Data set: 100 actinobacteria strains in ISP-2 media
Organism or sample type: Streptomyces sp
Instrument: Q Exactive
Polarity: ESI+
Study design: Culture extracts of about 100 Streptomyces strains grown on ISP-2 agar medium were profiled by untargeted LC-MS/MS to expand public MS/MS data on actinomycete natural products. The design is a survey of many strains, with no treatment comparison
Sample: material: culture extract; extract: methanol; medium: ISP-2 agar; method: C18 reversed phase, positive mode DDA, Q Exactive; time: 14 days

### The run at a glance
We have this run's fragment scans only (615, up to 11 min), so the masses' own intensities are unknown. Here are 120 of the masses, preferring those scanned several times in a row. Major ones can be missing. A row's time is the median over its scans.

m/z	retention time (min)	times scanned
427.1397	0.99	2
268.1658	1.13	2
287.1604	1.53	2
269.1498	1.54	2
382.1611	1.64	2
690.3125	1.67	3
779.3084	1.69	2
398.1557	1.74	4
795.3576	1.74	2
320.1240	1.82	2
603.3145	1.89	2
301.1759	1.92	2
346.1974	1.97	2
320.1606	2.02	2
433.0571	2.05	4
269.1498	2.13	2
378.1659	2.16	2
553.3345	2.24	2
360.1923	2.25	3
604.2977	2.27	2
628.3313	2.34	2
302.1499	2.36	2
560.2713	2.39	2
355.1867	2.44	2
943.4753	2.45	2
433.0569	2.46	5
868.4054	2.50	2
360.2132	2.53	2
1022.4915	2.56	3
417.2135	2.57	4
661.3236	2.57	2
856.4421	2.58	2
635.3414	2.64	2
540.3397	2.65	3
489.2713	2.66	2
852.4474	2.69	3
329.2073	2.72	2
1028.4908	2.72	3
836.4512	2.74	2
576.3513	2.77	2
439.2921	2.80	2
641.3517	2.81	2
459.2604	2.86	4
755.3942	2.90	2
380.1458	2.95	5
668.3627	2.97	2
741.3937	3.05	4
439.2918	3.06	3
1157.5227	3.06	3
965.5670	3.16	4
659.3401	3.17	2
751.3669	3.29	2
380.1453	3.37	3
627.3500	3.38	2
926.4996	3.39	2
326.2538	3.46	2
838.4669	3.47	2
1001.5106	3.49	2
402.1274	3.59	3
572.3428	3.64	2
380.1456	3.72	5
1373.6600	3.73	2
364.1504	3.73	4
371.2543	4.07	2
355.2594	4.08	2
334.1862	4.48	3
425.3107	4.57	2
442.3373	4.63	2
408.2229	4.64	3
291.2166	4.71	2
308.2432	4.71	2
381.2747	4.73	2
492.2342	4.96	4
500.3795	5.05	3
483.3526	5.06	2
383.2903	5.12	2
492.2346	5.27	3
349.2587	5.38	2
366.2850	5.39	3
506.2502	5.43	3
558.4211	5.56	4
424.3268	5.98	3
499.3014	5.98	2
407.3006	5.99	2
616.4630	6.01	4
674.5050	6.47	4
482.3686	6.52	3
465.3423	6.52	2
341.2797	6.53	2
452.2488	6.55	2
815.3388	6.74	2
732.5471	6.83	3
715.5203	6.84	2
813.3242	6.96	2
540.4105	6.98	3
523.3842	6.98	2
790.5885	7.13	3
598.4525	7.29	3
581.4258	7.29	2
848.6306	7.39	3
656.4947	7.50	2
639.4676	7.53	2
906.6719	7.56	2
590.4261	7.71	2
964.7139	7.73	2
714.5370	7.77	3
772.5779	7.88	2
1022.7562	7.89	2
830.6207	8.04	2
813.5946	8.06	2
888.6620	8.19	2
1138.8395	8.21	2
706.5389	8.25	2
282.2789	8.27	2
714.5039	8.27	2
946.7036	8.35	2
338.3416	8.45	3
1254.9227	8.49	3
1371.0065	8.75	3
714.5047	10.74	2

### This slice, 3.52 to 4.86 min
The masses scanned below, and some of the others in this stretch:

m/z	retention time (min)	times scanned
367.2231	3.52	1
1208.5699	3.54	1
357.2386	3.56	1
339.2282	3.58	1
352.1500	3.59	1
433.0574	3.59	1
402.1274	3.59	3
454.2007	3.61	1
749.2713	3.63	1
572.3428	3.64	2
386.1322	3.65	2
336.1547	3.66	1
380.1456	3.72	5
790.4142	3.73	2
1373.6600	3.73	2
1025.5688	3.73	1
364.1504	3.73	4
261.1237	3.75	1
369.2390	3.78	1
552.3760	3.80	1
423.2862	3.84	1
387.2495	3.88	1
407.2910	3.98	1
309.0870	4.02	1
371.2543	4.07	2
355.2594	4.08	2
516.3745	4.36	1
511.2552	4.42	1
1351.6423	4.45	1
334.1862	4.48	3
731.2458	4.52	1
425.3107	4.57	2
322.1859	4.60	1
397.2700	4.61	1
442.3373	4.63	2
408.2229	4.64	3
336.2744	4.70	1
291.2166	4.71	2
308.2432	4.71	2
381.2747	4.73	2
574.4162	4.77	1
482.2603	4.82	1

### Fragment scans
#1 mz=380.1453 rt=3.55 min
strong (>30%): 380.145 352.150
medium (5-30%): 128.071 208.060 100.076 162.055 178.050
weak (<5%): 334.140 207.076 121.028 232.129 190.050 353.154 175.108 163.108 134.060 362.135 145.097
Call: C17H22N3O7+; most likely C17H21N3O7 as [M+H]+. No structure assigned.
Peaks: 380.145 precursor; 362.135 C17H20N3O6+ (H2O lost); 352.150 C16H22N3O6+ (CO lost); 334.140 C16H20N3O5+ (CH2O2 lost); 232.129 C9H18N3O4+; 208.060 C10H10NO4+; 207.076 C10H11N2O3+; 190.050 C10H8NO3+; 178.050 C9H8NO3+; 175.108 C7H15N2O3+; 163.108 C6H15N2O3+; 162.055 C9H8NO2+; 145.097 C6H13N2O2+; 134.060 C8H8NO+; 128.071 C6H10NO2+; 121.028 C7H5O2+; 100.076 C5H10NO+
Ranked candidates for C17H21N3O7 [M+H]+: O=CN(O)CCCCC(NC(=O)C1COC(c2ccccc2O)=N1)C(=O)O (in silico) 0.10; none of these 0.90

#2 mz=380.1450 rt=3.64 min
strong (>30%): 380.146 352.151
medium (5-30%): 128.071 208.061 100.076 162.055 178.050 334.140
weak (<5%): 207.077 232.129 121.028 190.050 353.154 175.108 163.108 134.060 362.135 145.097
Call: C17H22N3O7+; most likely C17H21N3O7 as [M+H]+. No structure assigned.
Peaks: 380.146 precursor; 362.135 C17H20N3O6+ (H2O lost); 352.151 C16H22N3O6+ (CO lost); 334.140 C16H20N3O5+ (CH2O2 lost); 232.129 C9H18N3O4+; 208.061 C10H10NO4+; 207.077 C10H11N2O3+; 190.050 C10H8NO3+; 178.050 C9H8NO3+; 175.108 C7H15N2O3+; 163.108 C6H15N2O3+; 162.055 C9H8NO2+; 145.097 C6H13N2O2+; 134.060 C8H8NO+; 128.071 C6H10NO2+; 121.028 C7H5O2+; 100.076 C5H10NO+
Ranked candidates for C17H21N3O7 [M+H]+: O=CN(O)CCCCC(NC(=O)C1COC(c2ccccc2O)=N1)C(=O)O (in silico) 0.10; none of these 0.90

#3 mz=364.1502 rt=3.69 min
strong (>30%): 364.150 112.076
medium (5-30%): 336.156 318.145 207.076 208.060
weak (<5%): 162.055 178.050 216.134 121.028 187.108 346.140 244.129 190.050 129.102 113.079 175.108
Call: Tentatively Transvalencin Z, O=CNCCCCC(NC(=O)C1COC(c2ccccc2O)=N1)C(=O)O (C17H21N3O6, [M+H]+). Class: Carboxylic acids and derivatives.
Peaks: 364.150 precursor; 346.140 C17H20N3O5+ (H2O lost); 336.156 C16H22N3O5+ (CO lost); 318.145 C16H20N3O4+ (CH2O2 lost); 244.129 C10H18N3O4+; 216.134 C9H18N3O3+; 208.060 C10H10NO4+; 207.076 C10H11N2O3+; 187.108 C8H15N2O3+; 178.050 C9H8NO3+; 162.055 C9H8NO2+; 121.028 C7H5O2+; 112.076 C6H10NO+
Ranked candidates for C17H21N3O6 [M+H]+: Transvalencin Z, O=CNCCCCC(NC(=O)C1COC(c2ccccc2O)=N1)C(=O)O 0.52; none of these 0.48

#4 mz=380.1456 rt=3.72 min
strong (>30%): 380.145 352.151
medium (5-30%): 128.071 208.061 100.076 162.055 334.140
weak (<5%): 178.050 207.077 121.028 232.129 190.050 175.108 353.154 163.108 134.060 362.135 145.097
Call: C17H22N3O7+; most likely C17H21N3O7 as [M+H]+. No structure assigned.
Peaks: 380.145 precursor; 362.135 C17H20N3O6+ (H2O lost); 352.151 C16H22N3O6+ (CO lost); 334.140 C16H20N3O5+ (CH2O2 lost); 232.129 C9H18N3O4+; 208.061 C10H10NO4+; 207.077 C10H11N2O3+; 190.050 C10H8NO3+; 178.050 C9H8NO3+; 175.108 C7H15N2O3+; 163.108 C6H15N2O3+; 162.055 C9H8NO2+; 145.097 C6H13N2O2+; 134.060 C8H8NO+; 128.071 C6H10NO2+; 121.028 C7H5O2+; 100.076 C5H10NO+
Ranked candidates for C17H21N3O7 [M+H]+: O=CN(O)CCCCC(NC(=O)C1COC(c2ccccc2O)=N1)C(=O)O (in silico) 0.10; none of these 0.90

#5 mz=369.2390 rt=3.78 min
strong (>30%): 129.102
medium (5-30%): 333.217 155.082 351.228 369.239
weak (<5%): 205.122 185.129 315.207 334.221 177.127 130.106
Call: C19H33N2O5+; most likely C19H32N2O5 as [M+H]+. No structure assigned.
Peaks: 369.239 precursor; 351.228 C19H31N2O4+ (H2O lost); 333.217 C19H29N2O3+ (2 H2O lost); 205.122 C13H17O2+; 155.082 C7H11N2O2+; 129.102 C6H13N2O+
Ranked candidates for C19H32N2O5 [M+H]+: CCCCCCC=C(C(=O)O)C(O)C(C)C(=O)NC1CCCCNC1=O (in silico) 0.10; none of these 0.90

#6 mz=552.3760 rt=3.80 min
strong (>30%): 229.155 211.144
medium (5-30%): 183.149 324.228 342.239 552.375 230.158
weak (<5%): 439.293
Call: C28H50N5O6+; most likely C28H49N5O6 as [M+H]+. No structure assigned.
Peaks: 552.375 precursor; 342.239 C17H32N3O4+; 324.228 C17H30N3O3+; 229.155 C11H21N2O3+; 211.144 C11H19N2O2+; 183.149 C10H19N2O+
Ranked candidates for C28H49N5O6 [M+H]+: CC(C)CC(N)C(=O)N1CCCC1C(=O)NC(CC(C)C)C(=O)N1CCCC1C(=O)NC(CC(C)C)C(=O)O 0.33; CCC(C)C(N)C(=O)N1CCCC1C(=O)NC(C(=O)N1CCCC1C(=O)NC(C(=O)O)C(C)CC)C(C)CC (in silico) 0.10; none of these 0.57

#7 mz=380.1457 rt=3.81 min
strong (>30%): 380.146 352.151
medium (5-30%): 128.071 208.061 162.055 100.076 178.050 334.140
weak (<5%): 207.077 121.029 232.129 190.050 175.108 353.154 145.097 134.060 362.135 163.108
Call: C17H22N3O7+; most likely C17H21N3O7 as [M+H]+. No structure assigned.
Peaks: 380.146 precursor; 362.135 C17H20N3O6+ (H2O lost); 352.151 C16H22N3O6+ (CO lost); 334.140 C16H20N3O5+ (CH2O2 lost); 232.129 C9H18N3O4+; 208.061 C10H10NO4+; 207.077 C10H11N2O3+; 190.050 C10H8NO3+; 178.050 C9H8NO3+; 175.108 C7H15N2O3+; 163.108 C6H15N2O3+; 162.055 C9H8NO2+; 145.097 C6H13N2O2+; 134.060 C8H8NO+; 128.071 C6H10NO2+; 121.029 C7H5O2+; 100.076 C5H10NO+
Ranked candidates for C17H21N3O7 [M+H]+: O=CN(O)CCCCC(NC(=O)C1COC(c2ccccc2O)=N1)C(=O)O (in silico) 0.10; none of these 0.90

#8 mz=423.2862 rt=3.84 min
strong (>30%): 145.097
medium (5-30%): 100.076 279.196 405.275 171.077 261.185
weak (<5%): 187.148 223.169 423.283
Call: Ion formula probably C23H39N2O5+.
Peaks: 423.283 precursor; 405.275 C23H37N2O4+ (H2O lost); 279.196 C17H27O3+; 261.185 C17H25O2+; 223.169 C14H23O2+; 187.148 C14H19+; 171.077 C7H11N2O3+; 145.097 C6H13N2O2+; 100.076 C5H10NO+

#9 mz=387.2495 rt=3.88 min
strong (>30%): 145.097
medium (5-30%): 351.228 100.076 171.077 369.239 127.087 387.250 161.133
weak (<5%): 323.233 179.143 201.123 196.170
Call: C19H35N2O6+; most likely C19H34N2O6 as [M+H]+. No structure assigned. Class: Carboxylic acids and derivatives.
Peaks: 387.250 precursor; 369.239 C19H33N2O5+ (H2O lost); 351.228 C19H31N2O4+ (2 H2O lost); 323.233 C18H31N2O3+ (CH2O2 + H2O lost); 179.143 C12H19O+; 171.077 C7H11N2O3+; 161.133 C12H17+; 145.097 C6H13N2O2+; 127.087 C6H11N2O+; 100.076 C5H10NO+

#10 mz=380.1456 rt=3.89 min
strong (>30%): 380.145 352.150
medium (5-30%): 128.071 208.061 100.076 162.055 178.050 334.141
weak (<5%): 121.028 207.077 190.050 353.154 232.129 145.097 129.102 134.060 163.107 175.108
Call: C17H22N3O7+; most likely C17H21N3O7 as [M+H]+. No structure assigned.
Peaks: 380.145 precursor; 352.150 C16H22N3O6+ (CO lost); 334.141 C16H20N3O5+ (CH2O2 lost); 232.129 C9H18N3O4+; 208.061 C10H10NO4+; 207.077 C10H11N2O3+; 190.050 C10H8NO3+; 178.050 C9H8NO3+; 175.108 C7H15N2O3+; 163.107 C6H15N2O3+; 162.055 C9H8NO2+; 145.097 C6H13N2O2+; 134.060 C8H8NO+; 129.102 C6H13N2O+; 128.071 C6H10NO2+; 121.028 C7H5O2+; 100.076 C5H10NO+
Ranked candidates for C17H21N3O7 [M+H]+: O=CN(O)CCCCC(NC(=O)C1COC(c2ccccc2O)=N1)C(=O)O (in silico) 0.10; none of these 0.90

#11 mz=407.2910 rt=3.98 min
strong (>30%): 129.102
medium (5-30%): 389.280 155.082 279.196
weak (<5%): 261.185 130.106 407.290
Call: Ion formula probably C23H39N2O4+.
Peaks: 407.290 precursor; 389.280 C23H37N2O3+ (H2O lost); 279.196 C17H27O3+; 155.082 C7H11N2O2+; 129.102 C6H13N2O+

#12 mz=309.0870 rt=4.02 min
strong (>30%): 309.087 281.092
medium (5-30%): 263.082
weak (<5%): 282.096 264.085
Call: [M+H]+ of C17H12N2O4, probably Flazin, O=C(O)c1cc2c([nH]c3ccccc32)c(-c2ccc(CO)o2)n1.
Peaks: 309.087 precursor; 281.092 C16H13N2O3+ (CO lost); 263.082 C16H11N2O2+ (CH2O2 lost)
Ranked candidates for C17H12N2O4 [M+H]+: Flazin, O=C(O)c1cc2c([nH]c3ccccc32)c(-c2ccc(CO)o2)n1 0.76; none of these 0.24

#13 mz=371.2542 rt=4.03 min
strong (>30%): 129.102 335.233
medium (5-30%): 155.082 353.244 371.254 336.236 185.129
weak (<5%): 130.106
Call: C19H35N2O5+; most likely C19H34N2O5 as [M+H]+. No structure assigned. Class: Carboxylic acids and derivatives.
Peaks: 371.254 precursor; 353.244 C19H33N2O4+ (H2O lost); 335.233 C19H31N2O3+ (2 H2O lost); 185.129 C9H17N2O2+; 155.082 C7H11N2O2+; 129.102 C6H13N2O+

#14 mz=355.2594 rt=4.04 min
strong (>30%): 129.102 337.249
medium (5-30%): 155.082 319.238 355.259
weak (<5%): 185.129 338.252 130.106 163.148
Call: C19H35N2O4+; most likely C19H34N2O4 as [M+H]+. No structure assigned. Class: Carboxylic acids and derivatives.
Peaks: 355.259 precursor; 337.249 C19H33N2O3+ (H2O lost); 319.238 C19H31N2O2+ (2 H2O lost); 185.129 C9H17N2O2+; 155.082 C7H11N2O2+; 129.102 C6H13N2O+

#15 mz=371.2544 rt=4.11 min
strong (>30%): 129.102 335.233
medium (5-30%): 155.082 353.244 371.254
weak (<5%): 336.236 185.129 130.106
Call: C19H35N2O5+; most likely C19H34N2O5 as [M+H]+. No structure assigned. Class: Carboxylic acids and derivatives.
Peaks: 371.254 precursor; 353.244 C19H33N2O4+ (H2O lost); 335.233 C19H31N2O3+ (2 H2O lost); 185.129 C9H17N2O2+; 155.082 C7H11N2O2+; 129.102 C6H13N2O+

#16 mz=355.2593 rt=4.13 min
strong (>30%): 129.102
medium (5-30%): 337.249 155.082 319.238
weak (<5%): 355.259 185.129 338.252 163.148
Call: C19H35N2O4+; most likely C19H34N2O4 as [M+H]+. No structure assigned. Class: Carboxylic acids and derivatives.
Peaks: 355.259 precursor; 337.249 C19H33N2O3+ (H2O lost); 319.238 C19H31N2O2+ (2 H2O lost); 155.082 C7H11N2O2+; 129.102 C6H13N2O+

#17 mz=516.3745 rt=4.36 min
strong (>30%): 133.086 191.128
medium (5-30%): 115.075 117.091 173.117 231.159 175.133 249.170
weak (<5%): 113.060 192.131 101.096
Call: C24H54NO10+; most likely C24H50O10 as [M+NH4]+. No structure assigned.
Peaks: 249.170 C12H25O5+; 231.159 C12H23O4+; 191.128 C9H19O4+; 175.133 C9H19O3+; 173.117 C9H17O3+; 133.086 C6H13O3+; 117.091 C6H13O2+; 115.075 C6H11O2+; 113.060 C6H9O2+

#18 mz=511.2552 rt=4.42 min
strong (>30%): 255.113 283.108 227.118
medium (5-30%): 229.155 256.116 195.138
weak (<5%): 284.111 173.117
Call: C27H35N4O6+; most likely C27H34N4O6 as [M+H]+. No structure assigned.
Peaks: 283.108 C16H15N2O3+; 255.113 C15H15N2O2+; 229.155 C11H21N2O3+; 227.118 C14H15N2O+; 195.138 C12H19O2+

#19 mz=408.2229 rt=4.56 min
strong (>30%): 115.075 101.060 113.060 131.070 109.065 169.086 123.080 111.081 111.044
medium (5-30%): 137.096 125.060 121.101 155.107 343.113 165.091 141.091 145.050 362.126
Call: C18H34NO9+; most likely C18H30O9 as [M+NH4]+. No structure assigned.
Peaks: 169.086 C9H13O3+; 165.091 C10H13O2+; 155.107 C9H15O2+; 145.050 C6H9O4+; 141.091 C8H13O2+; 137.096 C9H13O+; 131.070 C6H11O3+; 125.060 C7H9O2+; 123.080 C8H11O+; 121.101 C9H13+; 115.075 C6H11O2+; 113.060 C6H9O2+; 111.081 C7H11O+; 111.044 C6H7O2+; 109.065 C7H9O+; 101.060 C5H9O2+

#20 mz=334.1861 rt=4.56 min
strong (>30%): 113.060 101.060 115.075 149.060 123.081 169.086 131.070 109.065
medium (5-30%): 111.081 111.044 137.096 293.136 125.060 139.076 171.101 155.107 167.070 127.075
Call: C15H28NO7+; most likely C15H24O7 as [M+NH4]+. No structure assigned.
Peaks: 171.101 C9H15O3+; 169.086 C9H13O3+; 167.070 C9H11O3+; 155.107 C9H15O2+; 149.060 C9H9O2+; 139.076 C8H11O2+; 137.096 C9H13O+; 131.070 C6H11O3+; 127.075 C7H11O2+; 125.060 C7H9O2+; 123.081 C8H11O+; 115.075 C6H11O2+; 113.060 C6H9O2+; 111.081 C7H11O+; 111.044 C6H7O2+; 109.065 C7H9O+; 101.060 C5H9O2+

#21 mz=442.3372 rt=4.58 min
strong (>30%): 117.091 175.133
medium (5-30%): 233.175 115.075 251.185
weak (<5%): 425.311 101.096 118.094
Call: [M+NH4]+ of C21H44O8, probably PPG (7), CC(O)COC(C)COC(C)COC(C)COC(C)COC(C)COC(C)CO. Class: Organooxygen compounds.
Peaks: 425.311 C21H45O8+ (NH3 lost); 251.185 C12H27O5+; 233.175 C12H25O4+; 175.133 C9H19O3+; 117.091 C6H13O2+; 115.075 C6H11O2+
Ranked candidates for C21H44O8 [M+NH4]+: PPG (7), CC(O)COC(C)COC(C)COC(C)COC(C)COC(C)COC(C)CO 0.76; CC(O)COCC(C)OCC(C)OCC(C)OCC(C)OCC(C)OCC(C)O 0.04; none of these 0.20

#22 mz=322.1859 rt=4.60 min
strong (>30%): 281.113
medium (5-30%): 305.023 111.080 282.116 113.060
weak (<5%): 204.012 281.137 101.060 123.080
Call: Ion formula probably C14H28NO7+. This scan alone may not settle the call. Some main peaks are unassigned, so the spectrum may be mixed.

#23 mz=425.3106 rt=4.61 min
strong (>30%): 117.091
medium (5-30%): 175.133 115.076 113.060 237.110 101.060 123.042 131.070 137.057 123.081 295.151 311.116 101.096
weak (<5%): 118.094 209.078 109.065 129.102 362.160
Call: Appears at about the same time as scan 21, and the two masses fit one molecule, C21H44O8, as [M+NH4]+ there and [M+H]+ here. Tentatively PPG (7), CC(O)COC(C)COC(C)COC(C)COC(C)COC(C)COC(C)CO (C21H44O8, [M+H]+). Class: Organooxygen compounds.
Peaks: 175.133 C9H19O3+; 131.070 C6H11O3+; 123.081 C8H11O+; 117.091 C6H13O2+; 115.076 C6H11O2+; 113.060 C6H9O2+; 109.065 C7H9O+; 101.096 C6H13O+; 101.060 C5H9O2+
Ranked candidates for C21H44O8 [M+H]+: PPG (7), CC(O)COC(C)COC(C)COC(C)COC(C)COC(C)COC(C)CO 0.63; CC(O)COCC(C)OCC(C)OCC(C)OCC(C)OCC(C)OCC(C)O 0.07; OCCCOCCCOCCCOCCCOCCCOCCCOCCCO 0.06; none of these 0.24

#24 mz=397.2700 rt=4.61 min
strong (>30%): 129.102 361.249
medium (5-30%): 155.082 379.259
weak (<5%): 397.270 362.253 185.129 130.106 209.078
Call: Ion formula C21H37N2O5+; adduct and structure open. Class: Carboxylic acids and derivatives.
Peaks: 397.270 precursor; 379.259 C21H35N2O4+ (H2O lost); 361.249 C21H33N2O3+ (2 H2O lost); 155.082 C7H11N2O2+; 129.102 C6H13N2O+

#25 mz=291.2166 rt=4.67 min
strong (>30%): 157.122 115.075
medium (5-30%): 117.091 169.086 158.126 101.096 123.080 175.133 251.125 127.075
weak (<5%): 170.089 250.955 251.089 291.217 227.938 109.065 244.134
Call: C15H31O5+; most likely C15H30O5 as [M+H]+. No structure assigned.
Peaks: 291.217 precursor; 175.133 C9H19O3+; 157.122 C9H17O2+; 127.075 C7H11O2+; 123.080 C8H11O+; 117.091 C6H13O2+; 115.075 C6H11O2+; 101.096 C6H13O+

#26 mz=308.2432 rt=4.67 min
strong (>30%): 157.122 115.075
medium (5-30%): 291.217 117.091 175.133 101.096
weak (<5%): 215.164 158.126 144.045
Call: Appears at about the same time as scan 25, and together they fit one molecule, C15H30O5, as [M+H]+ there and [M+NH4]+ here. So this ion is probably C15H34NO5+.
Peaks: 291.217 C15H31O5+ (NH3 lost); 175.133 C9H19O3+; 157.122 C9H17O2+; 117.091 C6H13O2+; 115.075 C6H11O2+; 101.096 C6H13O+

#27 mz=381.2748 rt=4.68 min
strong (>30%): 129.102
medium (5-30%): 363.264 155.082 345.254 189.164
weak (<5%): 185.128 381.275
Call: C21H37N2O4+; most likely C21H36N2O4 as [M+H]+. No structure assigned.
Peaks: 381.275 precursor; 363.264 C21H35N2O3+ (H2O lost); 345.254 C21H33N2O2+ (2 H2O lost); 189.164 C14H21+; 155.082 C7H11N2O2+; 129.102 C6H13N2O+

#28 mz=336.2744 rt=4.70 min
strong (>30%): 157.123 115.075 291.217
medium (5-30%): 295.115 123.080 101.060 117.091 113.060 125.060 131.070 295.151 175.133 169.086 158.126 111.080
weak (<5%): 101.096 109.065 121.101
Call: C17H38NO5+; most likely C17H34O5 as [M+NH4]+. No structure assigned.
Peaks: 291.217 C15H31O5+ (C2H7N lost); 175.133 C9H19O3+; 169.086 C9H13O3+; 157.123 C9H17O2+; 131.070 C6H11O3+; 125.060 C7H9O2+; 123.080 C8H11O+; 121.101 C9H13+; 117.091 C6H13O2+; 115.075 C6H11O2+; 113.060 C6H9O2+; 111.080 C7H11O+; 109.065 C7H9O+; 101.096 C6H13O+; 101.060 C5H9O2+

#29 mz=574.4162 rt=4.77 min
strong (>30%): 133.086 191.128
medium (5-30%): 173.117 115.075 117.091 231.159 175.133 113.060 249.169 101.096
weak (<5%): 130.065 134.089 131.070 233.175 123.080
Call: C27H60NO11+; most likely C27H56O11 as [M+NH4]+. No structure assigned.
Peaks: 249.169 C12H25O5+; 231.159 C12H23O4+; 191.128 C9H19O4+; 175.133 C9H19O3+; 173.117 C9H17O3+; 133.086 C6H13O3+; 117.091 C6H13O2+; 115.075 C6H11O2+; 113.060 C6H9O2+; 101.096 C6H13O+

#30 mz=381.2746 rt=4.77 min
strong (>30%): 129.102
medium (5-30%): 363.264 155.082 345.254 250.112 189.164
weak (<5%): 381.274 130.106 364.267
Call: C21H37N2O4+; most likely C21H36N2O4 as [M+H]+. No structure assigned.
Peaks: 381.274 precursor; 363.264 C21H35N2O3+ (H2O lost); 345.254 C21H33N2O2+ (2 H2O lost); 189.164 C14H21+; 155.082 C7H11N2O2+; 129.102 C6H13N2O+

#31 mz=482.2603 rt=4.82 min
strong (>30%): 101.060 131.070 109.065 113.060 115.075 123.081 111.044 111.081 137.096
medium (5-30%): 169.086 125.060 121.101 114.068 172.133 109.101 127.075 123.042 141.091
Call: Candidate ion formulas, none certain: C21H40NO11+ 0.83. Assuming C21H40NO11+: assigned product ions: 172.133 C9H18NO2+, 169.086 C9H13O3+, 141.091 C8H13O2+, 137.096 C9H13O+, 131.070 C6H11O3+, 127.075 C7H11O2+, 125.060 C7H9O2+, 123.081 C8H11O+, 121.101 C9H13+, 115.075 C6H11O2+, 113.060 C6H9O2+, 111.081 C7H11O+, 111.044 C6H7O2+, 109.101 C8H13+, 109.065 C7H9O+, 101.060 C5H9O2+.

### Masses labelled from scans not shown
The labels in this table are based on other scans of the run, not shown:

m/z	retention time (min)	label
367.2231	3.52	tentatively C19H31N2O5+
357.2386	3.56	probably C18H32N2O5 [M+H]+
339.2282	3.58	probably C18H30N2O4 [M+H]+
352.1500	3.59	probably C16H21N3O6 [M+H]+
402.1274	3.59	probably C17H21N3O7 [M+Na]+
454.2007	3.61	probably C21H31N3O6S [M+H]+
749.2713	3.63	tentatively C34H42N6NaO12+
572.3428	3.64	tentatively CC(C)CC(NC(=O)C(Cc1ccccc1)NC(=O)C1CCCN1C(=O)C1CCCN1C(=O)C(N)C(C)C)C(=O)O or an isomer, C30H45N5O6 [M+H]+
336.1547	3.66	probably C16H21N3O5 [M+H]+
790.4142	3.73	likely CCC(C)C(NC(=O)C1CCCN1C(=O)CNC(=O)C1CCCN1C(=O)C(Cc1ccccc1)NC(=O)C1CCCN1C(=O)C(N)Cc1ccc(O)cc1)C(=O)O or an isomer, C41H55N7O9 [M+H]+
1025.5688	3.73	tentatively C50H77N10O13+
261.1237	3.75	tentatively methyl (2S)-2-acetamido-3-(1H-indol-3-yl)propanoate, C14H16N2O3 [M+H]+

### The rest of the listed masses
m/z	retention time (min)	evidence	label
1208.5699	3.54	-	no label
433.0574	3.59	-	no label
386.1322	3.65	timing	probably [M+Na]+ of the molecule that gives 364.1504 (tentatively Transvalencin Z)
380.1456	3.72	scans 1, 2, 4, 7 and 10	probably C17H21N3O7 [M+H]+
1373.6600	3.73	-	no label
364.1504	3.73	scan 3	tentatively Transvalencin Z, C17H21N3O6 [M+H]+
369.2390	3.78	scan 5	probably C19H32N2O5 [M+H]+
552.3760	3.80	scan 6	probably C28H49N5O6 [M+H]+
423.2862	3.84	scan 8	tentatively C23H39N2O5+
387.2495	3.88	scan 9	probably C19H34N2O6 [M+H]+
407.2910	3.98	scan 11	tentatively C23H39N2O4+
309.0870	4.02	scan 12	likely Flazin, C17H12N2O4 [M+H]+
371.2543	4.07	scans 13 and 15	probably C19H34N2O5 [M+H]+
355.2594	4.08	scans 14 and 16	probably C19H34N2O4 [M+H]+
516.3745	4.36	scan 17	probably C24H50O10 [M+NH4]+
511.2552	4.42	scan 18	probably C27H34N4O6 [M+H]+
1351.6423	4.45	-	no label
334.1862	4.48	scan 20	probably C15H24O7 [M+NH4]+
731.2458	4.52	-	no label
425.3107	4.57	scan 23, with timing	probably [M+H]+ of the molecule that gives 442.3373 (likely PPG (7)), usually a lab contaminant
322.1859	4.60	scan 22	tentatively C14H28NO7+ (the spectrum may be mixed)
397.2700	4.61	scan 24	C21H37N2O5+
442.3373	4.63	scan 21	likely PPG (7), C21H44O8 [M+NH4]+, usually a lab contaminant
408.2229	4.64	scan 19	probably C18H30O9 [M+NH4]+
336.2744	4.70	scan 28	probably C17H34O5 [M+NH4]+
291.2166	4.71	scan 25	probably C15H30O5 [M+H]+
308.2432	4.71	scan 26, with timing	probably [M+NH4]+ of the molecule that gives 291.2166 (C15H30O5)
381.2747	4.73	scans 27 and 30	probably C21H36N2O4 [M+H]+
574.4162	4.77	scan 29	probably C27H56O11 [M+NH4]+
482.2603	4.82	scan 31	no label

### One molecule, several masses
- At 3.73 min, 2 masses probably come from one molecule, tentatively Transvalencin Z (C17H21N3O6): 364.1504 [M+H]+ and 386.1322 [M+Na]+.
- At 4.63 min, 2 masses probably come from one molecule, likely PPG (7) (C21H44O8), usually a lab contaminant: 442.3373 [M+NH4]+ and 425.3107 [M+H]+.
- At 4.71 min, 2 masses probably come from one molecule, C15H30O5: 291.2166 [M+H]+ and 308.2432 [M+NH4]+.